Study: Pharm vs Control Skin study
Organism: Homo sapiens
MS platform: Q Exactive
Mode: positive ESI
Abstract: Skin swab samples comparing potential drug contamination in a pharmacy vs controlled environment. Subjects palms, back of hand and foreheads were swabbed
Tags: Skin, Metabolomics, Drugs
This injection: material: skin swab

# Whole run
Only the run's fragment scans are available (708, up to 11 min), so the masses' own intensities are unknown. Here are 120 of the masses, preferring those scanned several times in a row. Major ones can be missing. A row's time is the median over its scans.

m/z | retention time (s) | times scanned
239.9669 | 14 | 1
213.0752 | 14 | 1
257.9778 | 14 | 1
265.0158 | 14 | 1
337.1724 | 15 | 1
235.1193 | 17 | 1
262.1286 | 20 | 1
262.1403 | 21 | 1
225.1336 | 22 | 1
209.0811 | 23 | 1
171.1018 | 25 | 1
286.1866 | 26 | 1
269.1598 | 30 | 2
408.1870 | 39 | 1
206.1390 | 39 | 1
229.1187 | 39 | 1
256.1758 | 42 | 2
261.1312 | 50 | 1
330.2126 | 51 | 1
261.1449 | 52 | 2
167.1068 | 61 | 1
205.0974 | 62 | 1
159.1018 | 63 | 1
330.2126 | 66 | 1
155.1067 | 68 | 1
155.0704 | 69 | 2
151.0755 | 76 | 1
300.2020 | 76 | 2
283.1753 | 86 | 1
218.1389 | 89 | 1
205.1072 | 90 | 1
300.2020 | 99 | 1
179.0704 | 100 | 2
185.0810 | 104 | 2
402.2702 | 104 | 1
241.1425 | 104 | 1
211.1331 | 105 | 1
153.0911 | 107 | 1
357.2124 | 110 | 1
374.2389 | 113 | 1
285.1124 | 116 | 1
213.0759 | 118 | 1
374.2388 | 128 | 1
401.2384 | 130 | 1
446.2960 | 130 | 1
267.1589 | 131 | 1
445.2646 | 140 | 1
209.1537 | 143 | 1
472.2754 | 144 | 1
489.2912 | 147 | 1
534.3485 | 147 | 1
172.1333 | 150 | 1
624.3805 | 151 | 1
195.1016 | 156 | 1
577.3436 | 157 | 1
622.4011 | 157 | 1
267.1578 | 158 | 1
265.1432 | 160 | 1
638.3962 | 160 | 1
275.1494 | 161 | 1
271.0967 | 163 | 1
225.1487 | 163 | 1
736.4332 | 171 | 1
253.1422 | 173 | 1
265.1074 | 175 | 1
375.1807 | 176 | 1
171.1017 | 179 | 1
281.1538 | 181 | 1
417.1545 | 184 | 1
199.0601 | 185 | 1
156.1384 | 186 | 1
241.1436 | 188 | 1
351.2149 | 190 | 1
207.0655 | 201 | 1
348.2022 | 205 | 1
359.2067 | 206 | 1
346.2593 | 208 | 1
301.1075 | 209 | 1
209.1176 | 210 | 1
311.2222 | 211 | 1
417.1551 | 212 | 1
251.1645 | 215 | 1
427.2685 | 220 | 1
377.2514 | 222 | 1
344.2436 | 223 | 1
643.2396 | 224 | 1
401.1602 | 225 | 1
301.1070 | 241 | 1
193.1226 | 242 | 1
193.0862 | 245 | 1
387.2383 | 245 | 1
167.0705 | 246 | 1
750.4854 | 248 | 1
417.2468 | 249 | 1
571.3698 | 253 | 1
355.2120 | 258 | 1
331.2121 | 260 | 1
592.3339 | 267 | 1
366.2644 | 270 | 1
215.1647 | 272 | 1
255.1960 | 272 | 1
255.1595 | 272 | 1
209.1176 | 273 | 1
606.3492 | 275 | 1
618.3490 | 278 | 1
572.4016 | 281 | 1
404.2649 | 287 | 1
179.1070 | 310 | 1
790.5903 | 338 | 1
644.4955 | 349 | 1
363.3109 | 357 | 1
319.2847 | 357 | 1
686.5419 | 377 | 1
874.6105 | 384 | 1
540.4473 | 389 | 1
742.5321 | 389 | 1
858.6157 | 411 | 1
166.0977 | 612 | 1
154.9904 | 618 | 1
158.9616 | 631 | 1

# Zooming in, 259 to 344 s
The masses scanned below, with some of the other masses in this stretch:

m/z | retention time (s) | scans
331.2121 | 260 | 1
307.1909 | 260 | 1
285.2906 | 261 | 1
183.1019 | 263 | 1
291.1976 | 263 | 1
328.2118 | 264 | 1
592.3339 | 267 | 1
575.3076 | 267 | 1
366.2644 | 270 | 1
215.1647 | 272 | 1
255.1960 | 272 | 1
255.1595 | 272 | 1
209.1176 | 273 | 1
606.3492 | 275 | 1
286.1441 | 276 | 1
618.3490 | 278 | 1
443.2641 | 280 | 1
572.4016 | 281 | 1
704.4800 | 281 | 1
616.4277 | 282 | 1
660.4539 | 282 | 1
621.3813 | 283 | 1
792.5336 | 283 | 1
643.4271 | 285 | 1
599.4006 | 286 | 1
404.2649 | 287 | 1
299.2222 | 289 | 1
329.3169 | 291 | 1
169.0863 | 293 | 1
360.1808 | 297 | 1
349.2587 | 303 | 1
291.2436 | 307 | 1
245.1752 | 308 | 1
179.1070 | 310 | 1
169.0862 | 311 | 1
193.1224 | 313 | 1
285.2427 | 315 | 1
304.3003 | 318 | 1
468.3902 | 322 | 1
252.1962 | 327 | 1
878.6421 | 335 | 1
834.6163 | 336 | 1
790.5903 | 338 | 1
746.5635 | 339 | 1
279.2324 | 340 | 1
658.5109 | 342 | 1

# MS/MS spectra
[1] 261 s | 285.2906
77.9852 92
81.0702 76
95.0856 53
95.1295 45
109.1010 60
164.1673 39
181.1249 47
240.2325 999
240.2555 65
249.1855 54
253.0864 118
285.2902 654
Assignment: Likely formula C17H36N2O ([M+H]+, ion C17H37N2O+). Confidence 0.94.
Structure candidates for C17H36N2O [M+H]+, most likely first: 17% N-[3-(Dimethylamino)propyl]dodecanamide, CCCCCCCCCCCC(=O)NCCCN(C)C; 5% N-[2-(dimethylamino)ethyl]tridecanamide, CCCCCCCCCCCCC(=O)NCCN(C)C; 4% N-[3-(ethylamino)propyl]dodecanamide, CCCCCCCCCCCC(=O)NCCCNCC; 74% not listed
Fragment ions: 81.0702 = C6H9+; 95.0856 = C7H11+; 109.1010 = C8H13+; 240.2325 = C15H30NO+ (C2H7N lost); 285.2902 = precursor

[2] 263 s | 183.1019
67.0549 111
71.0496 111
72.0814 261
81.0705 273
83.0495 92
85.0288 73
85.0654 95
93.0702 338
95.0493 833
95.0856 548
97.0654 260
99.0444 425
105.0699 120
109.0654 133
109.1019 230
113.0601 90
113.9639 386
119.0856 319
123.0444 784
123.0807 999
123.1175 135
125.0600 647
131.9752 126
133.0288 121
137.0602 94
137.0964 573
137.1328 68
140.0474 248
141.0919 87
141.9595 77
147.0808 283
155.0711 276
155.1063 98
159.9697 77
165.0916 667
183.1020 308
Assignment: The ion is C10H15O3+. Confidence 1.00.
Fragment ions: 67.0549 = C5H7+; 71.0496 = C4H7O+; 81.0705 = C6H9+; 83.0495 = C5H7O+; 85.0288 = C4H5O2+ (C6H10O lost); 85.0654 = C5H9O+ (C5H6O2 lost); 93.0702 = C7H9+ (C3H6O3 lost); 95.0493 = C6H7O+ (C4H8O2 lost); 95.0856 = C7H11+ (C3H4O3 lost); 97.0654 = C6H9O+ (C4H6O2 lost); 99.0444 = C5H7O2+ (C5H8O lost); 105.0699 = C8H9+ (C2H6O3 lost); 109.0654 = C7H9O+ (C3H6O2 lost); 109.1019 = C8H13+ (C2H2O3 lost); 113.0601 = C6H9O2+ (C4H6O lost); 119.0856 = C9H11+ (CH2O2 + H2O lost); 123.0444 = C7H7O2+ (C3H8O lost); 123.0807 = C8H11O+ (C2H4O2 lost); 125.0600 = C7H9O2+ (C3H6O lost); 137.0602 = C8H9O2+ (C2H6O lost); 137.0964 = C9H13O+ (CH2O2 lost); 140.0474 = C7H8O3+•; 141.0919 = C8H13O2+ (C2H2O lost); 147.0808 = C10H11O+ (2 H2O lost); 155.0711 = C8H11O3+ (C2H4 lost); 155.1063 = C9H15O2+ (CO lost); 165.0916 = C10H13O2+ (H2O lost); 183.1020 = precursor

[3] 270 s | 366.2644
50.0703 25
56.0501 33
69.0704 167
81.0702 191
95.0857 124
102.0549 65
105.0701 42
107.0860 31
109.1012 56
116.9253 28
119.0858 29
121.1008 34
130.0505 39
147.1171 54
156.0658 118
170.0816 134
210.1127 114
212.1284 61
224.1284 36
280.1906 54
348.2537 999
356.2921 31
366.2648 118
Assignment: Likely formula C21H35NO4 ([M+H]+, ion C21H36NO4+). Confidence 0.73.
Fragment ions: 69.0704 = C5H9+; 81.0702 = C6H9+; 95.0857 = C7H11+; 102.0549 = C4H8NO2+; 105.0701 = C8H9+; 109.1012 = C8H13+; 147.1171 = C11H15+; 156.0658 = C7H10NO3+; 170.0816 = C8H12NO3+; 210.1127 = C11H16NO3+; 212.1284 = C11H18NO3+; 280.1906 = C16H26NO3+ (C5H10O lost); 348.2537 = C21H34NO3+ (H2O lost); 366.2648 = precursor

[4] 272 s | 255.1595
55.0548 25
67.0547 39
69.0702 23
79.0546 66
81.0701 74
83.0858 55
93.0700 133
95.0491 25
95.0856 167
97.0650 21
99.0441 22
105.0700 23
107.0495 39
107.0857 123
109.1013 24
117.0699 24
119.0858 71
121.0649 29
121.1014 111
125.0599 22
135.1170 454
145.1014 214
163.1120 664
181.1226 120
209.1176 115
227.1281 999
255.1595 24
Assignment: Likely formula C14H22O4 ([M+H]+, ion C14H23O4+). Confidence 0.99.
Fragment ions: 79.0546 = C6H7+; 81.0701 = C6H9+; 83.0858 = C6H11+; 93.0700 = C7H9+; 95.0856 = C7H11+; 107.0857 = C8H11+; 119.0858 = C9H11+; 121.1014 = C9H13+; 135.1170 = C10H15+; 145.1014 = C11H13+; 163.1120 = C11H15O+ (C3H8O3 lost); 181.1226 = C11H17O2+ (C3H6O2 lost); 209.1176 = C12H17O3+ (C2H6O lost); 227.1281 = C12H19O4+ (C2H4 lost); 255.1595 = precursor

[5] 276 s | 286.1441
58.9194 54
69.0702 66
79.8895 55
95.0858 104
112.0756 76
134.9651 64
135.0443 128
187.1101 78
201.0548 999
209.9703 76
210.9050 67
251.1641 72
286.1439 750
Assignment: The ion is C17H20NO3+. Confidence 1.00. Likely class: Benzodioxoles.
Fragment ions: 69.0702 = C5H9+; 95.0858 = C7H11+; 112.0756 = C6H10NO+; 135.0443 = C8H7O2+; 201.0548 = C12H9O3+ (C5H11N lost); 286.1439 = precursor

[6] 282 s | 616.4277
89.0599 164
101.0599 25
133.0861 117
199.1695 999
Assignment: Likely formula C29H58O12 ([M+NH4]+, ion C29H62NO12+). Confidence 0.93.
Fragment ions: 89.0599 = C4H9O2+; 133.0861 = C6H13O3+; 199.1695 = C12H23O2+

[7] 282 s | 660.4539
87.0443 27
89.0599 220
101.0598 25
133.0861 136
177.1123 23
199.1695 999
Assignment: Likely formula C31H62O13 ([M+NH4]+, ion C31H66NO13+). Confidence 0.99.
Fragment ions: 89.0599 = C4H9O2+; 133.0861 = C6H13O3+; 199.1695 = C12H23O2+

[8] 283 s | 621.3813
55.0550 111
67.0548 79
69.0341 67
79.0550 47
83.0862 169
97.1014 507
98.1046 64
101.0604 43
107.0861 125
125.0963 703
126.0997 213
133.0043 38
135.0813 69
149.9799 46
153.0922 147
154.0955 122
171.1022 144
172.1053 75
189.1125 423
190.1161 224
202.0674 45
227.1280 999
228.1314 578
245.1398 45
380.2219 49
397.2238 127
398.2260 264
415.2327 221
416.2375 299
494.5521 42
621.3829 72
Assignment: Elutes with scan 6, and together they fit one molecule, C29H58O12, as [M+NH4]+ there and [M+Na]+ here. The ion is then C29H58NaO12+.
Fragment ions: 55.0550 = C4H7+; 67.0548 = C5H7+; 69.0341 = C4H5O+; 79.0550 = C6H7+; 83.0862 = C6H11+; 97.1014 = C7H13+; 101.0604 = C5H9O2+; 107.0861 = C8H11+; 125.0963 = C8H13O+; 135.0813 = C9H11O+; 153.0922 = C9H13O2+; 171.1022 = C9H15O3+; 189.1125 = C9H17O4+; 227.1280 = C12H19O4+; 621.3829 = precursor

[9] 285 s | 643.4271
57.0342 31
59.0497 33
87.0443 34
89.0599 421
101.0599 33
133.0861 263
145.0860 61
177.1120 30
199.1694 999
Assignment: Comes out with scan 7, and the two masses fit one molecule, C31H62O13, as [M+NH4]+ there and [M+H]+ here. So this ion is probably C31H63O13+.
Fragment ions: 89.0599 = C4H9O2+; 133.0861 = C6H13O3+; 145.0860 = C7H13O3+; 199.1694 = C12H23O2+

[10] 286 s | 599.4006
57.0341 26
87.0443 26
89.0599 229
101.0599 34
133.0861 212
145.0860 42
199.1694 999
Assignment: Appears at about the same time as scan 6, and the two masses fit one molecule, C29H58O12, as [M+NH4]+ there and [M+H]+ here. The ion is then C29H59O12+.
Fragment ions: 89.0599 = C4H9O2+; 133.0861 = C6H13O3+; 145.0860 = C7H13O3+; 199.1694 = C12H23O2+

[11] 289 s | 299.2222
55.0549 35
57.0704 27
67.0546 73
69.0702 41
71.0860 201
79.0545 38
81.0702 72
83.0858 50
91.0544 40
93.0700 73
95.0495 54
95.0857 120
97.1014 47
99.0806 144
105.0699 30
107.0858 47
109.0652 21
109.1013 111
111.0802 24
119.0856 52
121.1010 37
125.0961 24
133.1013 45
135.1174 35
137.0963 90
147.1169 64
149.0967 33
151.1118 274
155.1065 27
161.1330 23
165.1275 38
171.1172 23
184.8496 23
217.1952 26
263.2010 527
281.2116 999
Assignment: Likely formula C17H30O4 ([M+H]+, ion C17H31O4+). Confidence 0.85.
Fragment ions: 67.0546 = C5H7+; 69.0702 = C5H9+; 71.0860 = C5H11+; 81.0702 = C6H9+; 83.0858 = C6H11+; 93.0700 = C7H9+; 95.0495 = C6H7O+; 95.0857 = C7H11+; 97.1014 = C7H13+; 99.0806 = C6H11O+; 107.0858 = C8H11+; 109.1013 = C8H13+; 119.0856 = C9H11+; 133.1013 = C10H13+; 137.0963 = C9H13O+; 147.1169 = C11H15+; 151.1118 = C10H15O+; 263.2010 = C17H27O2+ (2 H2O lost); 281.2116 = C17H29O3+ (H2O lost)

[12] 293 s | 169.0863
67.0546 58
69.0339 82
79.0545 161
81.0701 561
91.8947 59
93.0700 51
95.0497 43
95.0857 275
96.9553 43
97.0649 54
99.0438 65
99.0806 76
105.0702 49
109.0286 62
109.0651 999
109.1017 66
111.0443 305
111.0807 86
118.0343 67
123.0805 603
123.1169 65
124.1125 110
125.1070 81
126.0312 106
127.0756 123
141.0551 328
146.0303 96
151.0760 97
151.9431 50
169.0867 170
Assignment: Likely formula C9H12O3 ([M+H]+, ion C9H13O3+). Confidence 0.79.
Structure candidates for C9H12O3 [M+H]+, most likely first: 24% 3-methyl-2-(3-oxobutyl)-2H-furan-5-one, CC(=O)CCC1OC(=O)C=C1C; 8% CC(=O)CCC1=C(C)COC1=O (in silico); 5% 3,5-dimethyl-5-(2-oxopropyl)furan-2-one, CC(=O)CC1(C)C=C(C)C(=O)O1; 3% 2-(3-oxobutyl)cyclopentane-1,3-dione, CC(=O)CCC1C(=O)CCC1=O; 60% not listed
Fragment ions: 67.0546 = C5H7+; 69.0339 = C4H5O+; 79.0545 = C6H7+ (C3H6O3 lost); 81.0701 = C6H9+ (C3H4O3 lost); 93.0700 = C7H9+ (C2H4O3 lost); 95.0497 = C6H7O+ (C3H6O2 lost); 95.0857 = C7H11+ (C2H2O3 lost); 97.0649 = C6H9O+ (C3H4O2 lost); 99.0438 = C5H7O2+ (C4H6O lost); 99.0806 = C6H11O+ (C3H2O2 lost); 105.0702 = C8H9+ (CH2O2 + H2O lost); 109.0286 = C6H5O2+ (C3H8O lost); 109.0651 = C7H9O+ (C2H4O2 lost); 111.0443 = C6H7O2+ (C3H6O lost); 111.0807 = C7H11O+ (C2H2O2 lost); 123.0805 = C8H11O+ (CH2O2 lost); 126.0312 = C6H6O3+•; 127.0756 = C7H11O2+ (C2H2O lost); 141.0551 = C7H9O3+ (C2H4 lost); 151.0760 = C9H11O2+ (H2O lost); 169.0867 = precursor

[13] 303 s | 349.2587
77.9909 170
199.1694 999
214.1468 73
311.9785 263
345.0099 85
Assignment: Tentative composition C18H37O6+. Confidence 0.89.
Structure candidates for C18H36O6 [M+H]+, most likely first: 14% 2-[2-[2-(2-hydroxyethoxy)ethoxy]ethoxy]ethyl decanoate, CCCCCCCCCC(=O)OCCOCCOCCOCCO; 86% not listed
Fragment ions: 199.1694 = C12H23O2+

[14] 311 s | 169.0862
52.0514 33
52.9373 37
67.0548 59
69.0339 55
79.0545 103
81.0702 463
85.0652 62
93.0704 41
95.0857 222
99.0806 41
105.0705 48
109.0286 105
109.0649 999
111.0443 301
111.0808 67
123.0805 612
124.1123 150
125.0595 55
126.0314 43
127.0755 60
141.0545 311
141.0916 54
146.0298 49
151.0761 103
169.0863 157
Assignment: Likely formula C9H12O3 ([M+H]+, ion C9H13O3+). Confidence 0.79.
Structure candidates for C9H12O3 [M+H]+, most likely first: 24% 3-methyl-2-(3-oxobutyl)-2H-furan-5-one, CC(=O)CCC1OC(=O)C=C1C; 8% CC(=O)CCC1=C(C)COC1=O (in silico); 5% 3,5-dimethyl-5-(2-oxopropyl)furan-2-one, CC(=O)CC1(C)C=C(C)C(=O)O1; 3% 2-(3-oxobutyl)cyclopentane-1,3-dione, CC(=O)CCC1C(=O)CCC1=O; 60% not listed
Fragment ions: 67.0548 = C5H7+; 69.0339 = C4H5O+; 79.0545 = C6H7+ (C3H6O3 lost); 81.0702 = C6H9+ (C3H4O3 lost); 85.0652 = C5H9O+ (C4H4O2 lost); 93.0704 = C7H9+ (C2H4O3 lost); 95.0857 = C7H11+ (C2H2O3 lost); 99.0806 = C6H11O+ (C3H2O2 lost); 105.0705 = C8H9+ (CH2O2 + H2O lost); 109.0286 = C6H5O2+ (C3H8O lost); 109.0649 = C7H9O+ (C2H4O2 lost); 111.0443 = C6H7O2+ (C3H6O lost); 111.0808 = C7H11O+ (C2H2O2 lost); 123.0805 = C8H11O+ (CH2O2 lost); 125.0595 = C7H9O2+ (C2H4O lost); 127.0755 = C7H11O2+ (C2H2O lost); 141.0545 = C7H9O3+ (C2H4 lost); 141.0916 = C8H13O2+ (CO lost); 151.0761 = C9H11O2+ (H2O lost); 169.0863 = precursor

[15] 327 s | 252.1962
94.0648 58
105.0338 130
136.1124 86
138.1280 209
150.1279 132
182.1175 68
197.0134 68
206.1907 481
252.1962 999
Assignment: The ion is C15H26NO2+. Confidence 1.00.
Fragment ions: 94.0648 = C6H8N+; 105.0338 = C7H5O+; 136.1124 = C9H14N+; 138.1280 = C9H16N+; 150.1279 = C10H16N+; 182.1175 = C10H16NO2+ (C5H10 lost); 206.1907 = C14H24N+ (CH2O2 lost); 252.1962 = precursor

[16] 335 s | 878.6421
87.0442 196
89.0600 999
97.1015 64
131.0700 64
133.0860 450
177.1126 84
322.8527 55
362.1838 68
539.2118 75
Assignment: Tentative composition C43H92NO16+. Confidence 0.62.
Structure candidates for C43H88O16 [M+NH4]+, most likely first: 34% CCCCCCCCCCCCCOCCOCCOCCOCCOCCOCCOCCOCCOCCOCCOCCOCCOCCOCCOCCO; 66% not listed
Fragment ions: 87.0442 = C4H7O2+; 89.0600 = C4H9O2+; 97.1015 = C7H13+; 131.0700 = C6H11O3+; 133.0860 = C6H13O3+; 177.1126 = C8H17O4+

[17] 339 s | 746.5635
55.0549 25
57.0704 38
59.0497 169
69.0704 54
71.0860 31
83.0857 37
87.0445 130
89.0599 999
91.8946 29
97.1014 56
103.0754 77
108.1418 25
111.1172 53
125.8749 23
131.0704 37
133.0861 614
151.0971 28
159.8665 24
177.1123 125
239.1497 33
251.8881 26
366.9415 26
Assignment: Likely formula C37H76O13 ([M+NH4]+, ion C37H80NO13+). Confidence 0.86.
Structure candidates for C37H76O13 [M+NH4]+, most likely first: 46% CCCCCCCCCCCCCOCCOCCOCCOCCOCCOCCOCCOCCOCCOCCOCCOCCO; 4% CC(C)CCCCCCCCCCOCCOCCOCCOCCOCCOCCOCCOCCOCCOCCOCCOCCO; 50% not listed
Fragment ions: 59.0497 = C3H7O+; 69.0704 = C5H9+; 87.0445 = C4H7O2+; 89.0599 = C4H9O2+; 97.1014 = C7H13+; 103.0754 = C5H11O2+; 111.1172 = C8H15+; 133.0861 = C6H13O3+; 177.1123 = C8H17O4+

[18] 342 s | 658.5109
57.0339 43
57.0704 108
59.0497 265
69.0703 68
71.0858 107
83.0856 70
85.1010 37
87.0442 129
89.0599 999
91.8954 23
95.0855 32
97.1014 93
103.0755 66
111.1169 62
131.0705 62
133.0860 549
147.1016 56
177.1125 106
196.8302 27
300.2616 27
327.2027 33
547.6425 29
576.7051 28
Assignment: Likely formula C33H68O11 ([M+NH4]+, ion C33H72NO11+). Confidence 0.95.
Structure candidates for C33H68O11 [M+NH4]+, most likely first: 52% C13-Alcohol-10-ethoxylate, CCCCCCCCCCCCCOCCOCCOCCOCCOCCOCCOCCOCCOCCOCCO; 5% CC(C)CCCCCCCCCCOCCOCCOCCOCCOCCOCCOCCOCCOCCOCCO; 43% not listed
Fragment ions: 57.0339 = C3H5O+; 57.0704 = C4H9+; 59.0497 = C3H7O+; 69.0703 = C5H9+; 71.0858 = C5H11+; 83.0856 = C6H11+; 87.0442 = C4H7O2+; 89.0599 = C4H9O2+; 97.1014 = C7H13+; 103.0755 = C5H11O2+; 111.1169 = C8H15+; 131.0705 = C6H11O3+; 133.0860 = C6H13O3+; 147.1016 = C7H15O3+; 177.1125 = C8H17O4+

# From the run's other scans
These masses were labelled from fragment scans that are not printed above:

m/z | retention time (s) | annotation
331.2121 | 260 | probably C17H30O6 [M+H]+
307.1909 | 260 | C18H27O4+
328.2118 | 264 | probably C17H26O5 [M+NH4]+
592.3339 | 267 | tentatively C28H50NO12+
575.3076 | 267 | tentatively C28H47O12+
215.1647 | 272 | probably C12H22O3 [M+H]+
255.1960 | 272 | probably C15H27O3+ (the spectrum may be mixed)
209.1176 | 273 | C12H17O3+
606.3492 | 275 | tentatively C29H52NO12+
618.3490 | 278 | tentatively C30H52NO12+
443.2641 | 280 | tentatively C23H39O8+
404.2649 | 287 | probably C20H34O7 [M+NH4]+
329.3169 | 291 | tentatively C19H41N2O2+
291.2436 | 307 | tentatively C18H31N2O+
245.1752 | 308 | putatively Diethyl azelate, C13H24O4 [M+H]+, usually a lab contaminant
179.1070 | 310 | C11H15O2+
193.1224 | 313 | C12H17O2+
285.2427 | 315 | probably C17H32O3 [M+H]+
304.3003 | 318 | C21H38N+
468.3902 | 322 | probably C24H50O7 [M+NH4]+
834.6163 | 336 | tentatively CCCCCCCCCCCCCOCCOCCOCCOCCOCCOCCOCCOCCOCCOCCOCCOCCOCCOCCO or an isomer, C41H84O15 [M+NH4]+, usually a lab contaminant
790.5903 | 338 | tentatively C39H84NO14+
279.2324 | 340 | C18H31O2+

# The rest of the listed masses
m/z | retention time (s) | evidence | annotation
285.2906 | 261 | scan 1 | probably C17H36N2O [M+H]+
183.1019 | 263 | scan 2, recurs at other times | C10H15O3+ (perhaps background, or a peak's tail)
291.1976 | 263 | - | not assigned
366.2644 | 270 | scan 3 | probably C21H35NO4 [M+H]+
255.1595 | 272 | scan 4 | probably C14H22O4 [M+H]+
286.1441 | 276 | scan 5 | C17H20NO3+
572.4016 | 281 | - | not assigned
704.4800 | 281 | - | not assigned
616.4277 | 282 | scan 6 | probably C29H58O12 [M+NH4]+
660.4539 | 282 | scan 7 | probably C31H62O13 [M+NH4]+
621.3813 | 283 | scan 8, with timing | probably [M+Na]+ of the molecule that gives 616.4277 (C29H58O12)
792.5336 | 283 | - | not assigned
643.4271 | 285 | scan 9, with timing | probably [M+H]+ of the molecule that gives 660.4539 (C31H62O13)
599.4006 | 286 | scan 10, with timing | probably [M+H]+ of the molecule that gives 616.4277 (C29H58O12)
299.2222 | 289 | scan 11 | probably C17H30O4 [M+H]+
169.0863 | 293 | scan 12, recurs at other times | probably C9H12O3 [M+H]+ (perhaps background, or a peak's tail)
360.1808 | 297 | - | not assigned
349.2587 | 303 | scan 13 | tentatively C18H37O6+
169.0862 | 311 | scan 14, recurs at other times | probably C9H12O3 [M+H]+ (perhaps background, or a peak's tail)
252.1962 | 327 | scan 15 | C15H26NO2+
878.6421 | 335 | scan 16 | tentatively C43H92NO16+
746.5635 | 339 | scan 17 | probably C37H76O13 [M+NH4]+
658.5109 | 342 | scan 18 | probably C33H68O11 [M+NH4]+

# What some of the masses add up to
- At 282 s, 3 masses probably come from one molecule, C29H58O12: 616.4277 [M+NH4]+, 599.4006 [M+H]+ and 621.3813 [M+Na]+.
- At 282 s, 2 masses probably come from one molecule, C31H62O13: 660.4539 [M+NH4]+ and 643.4271 [M+H]+.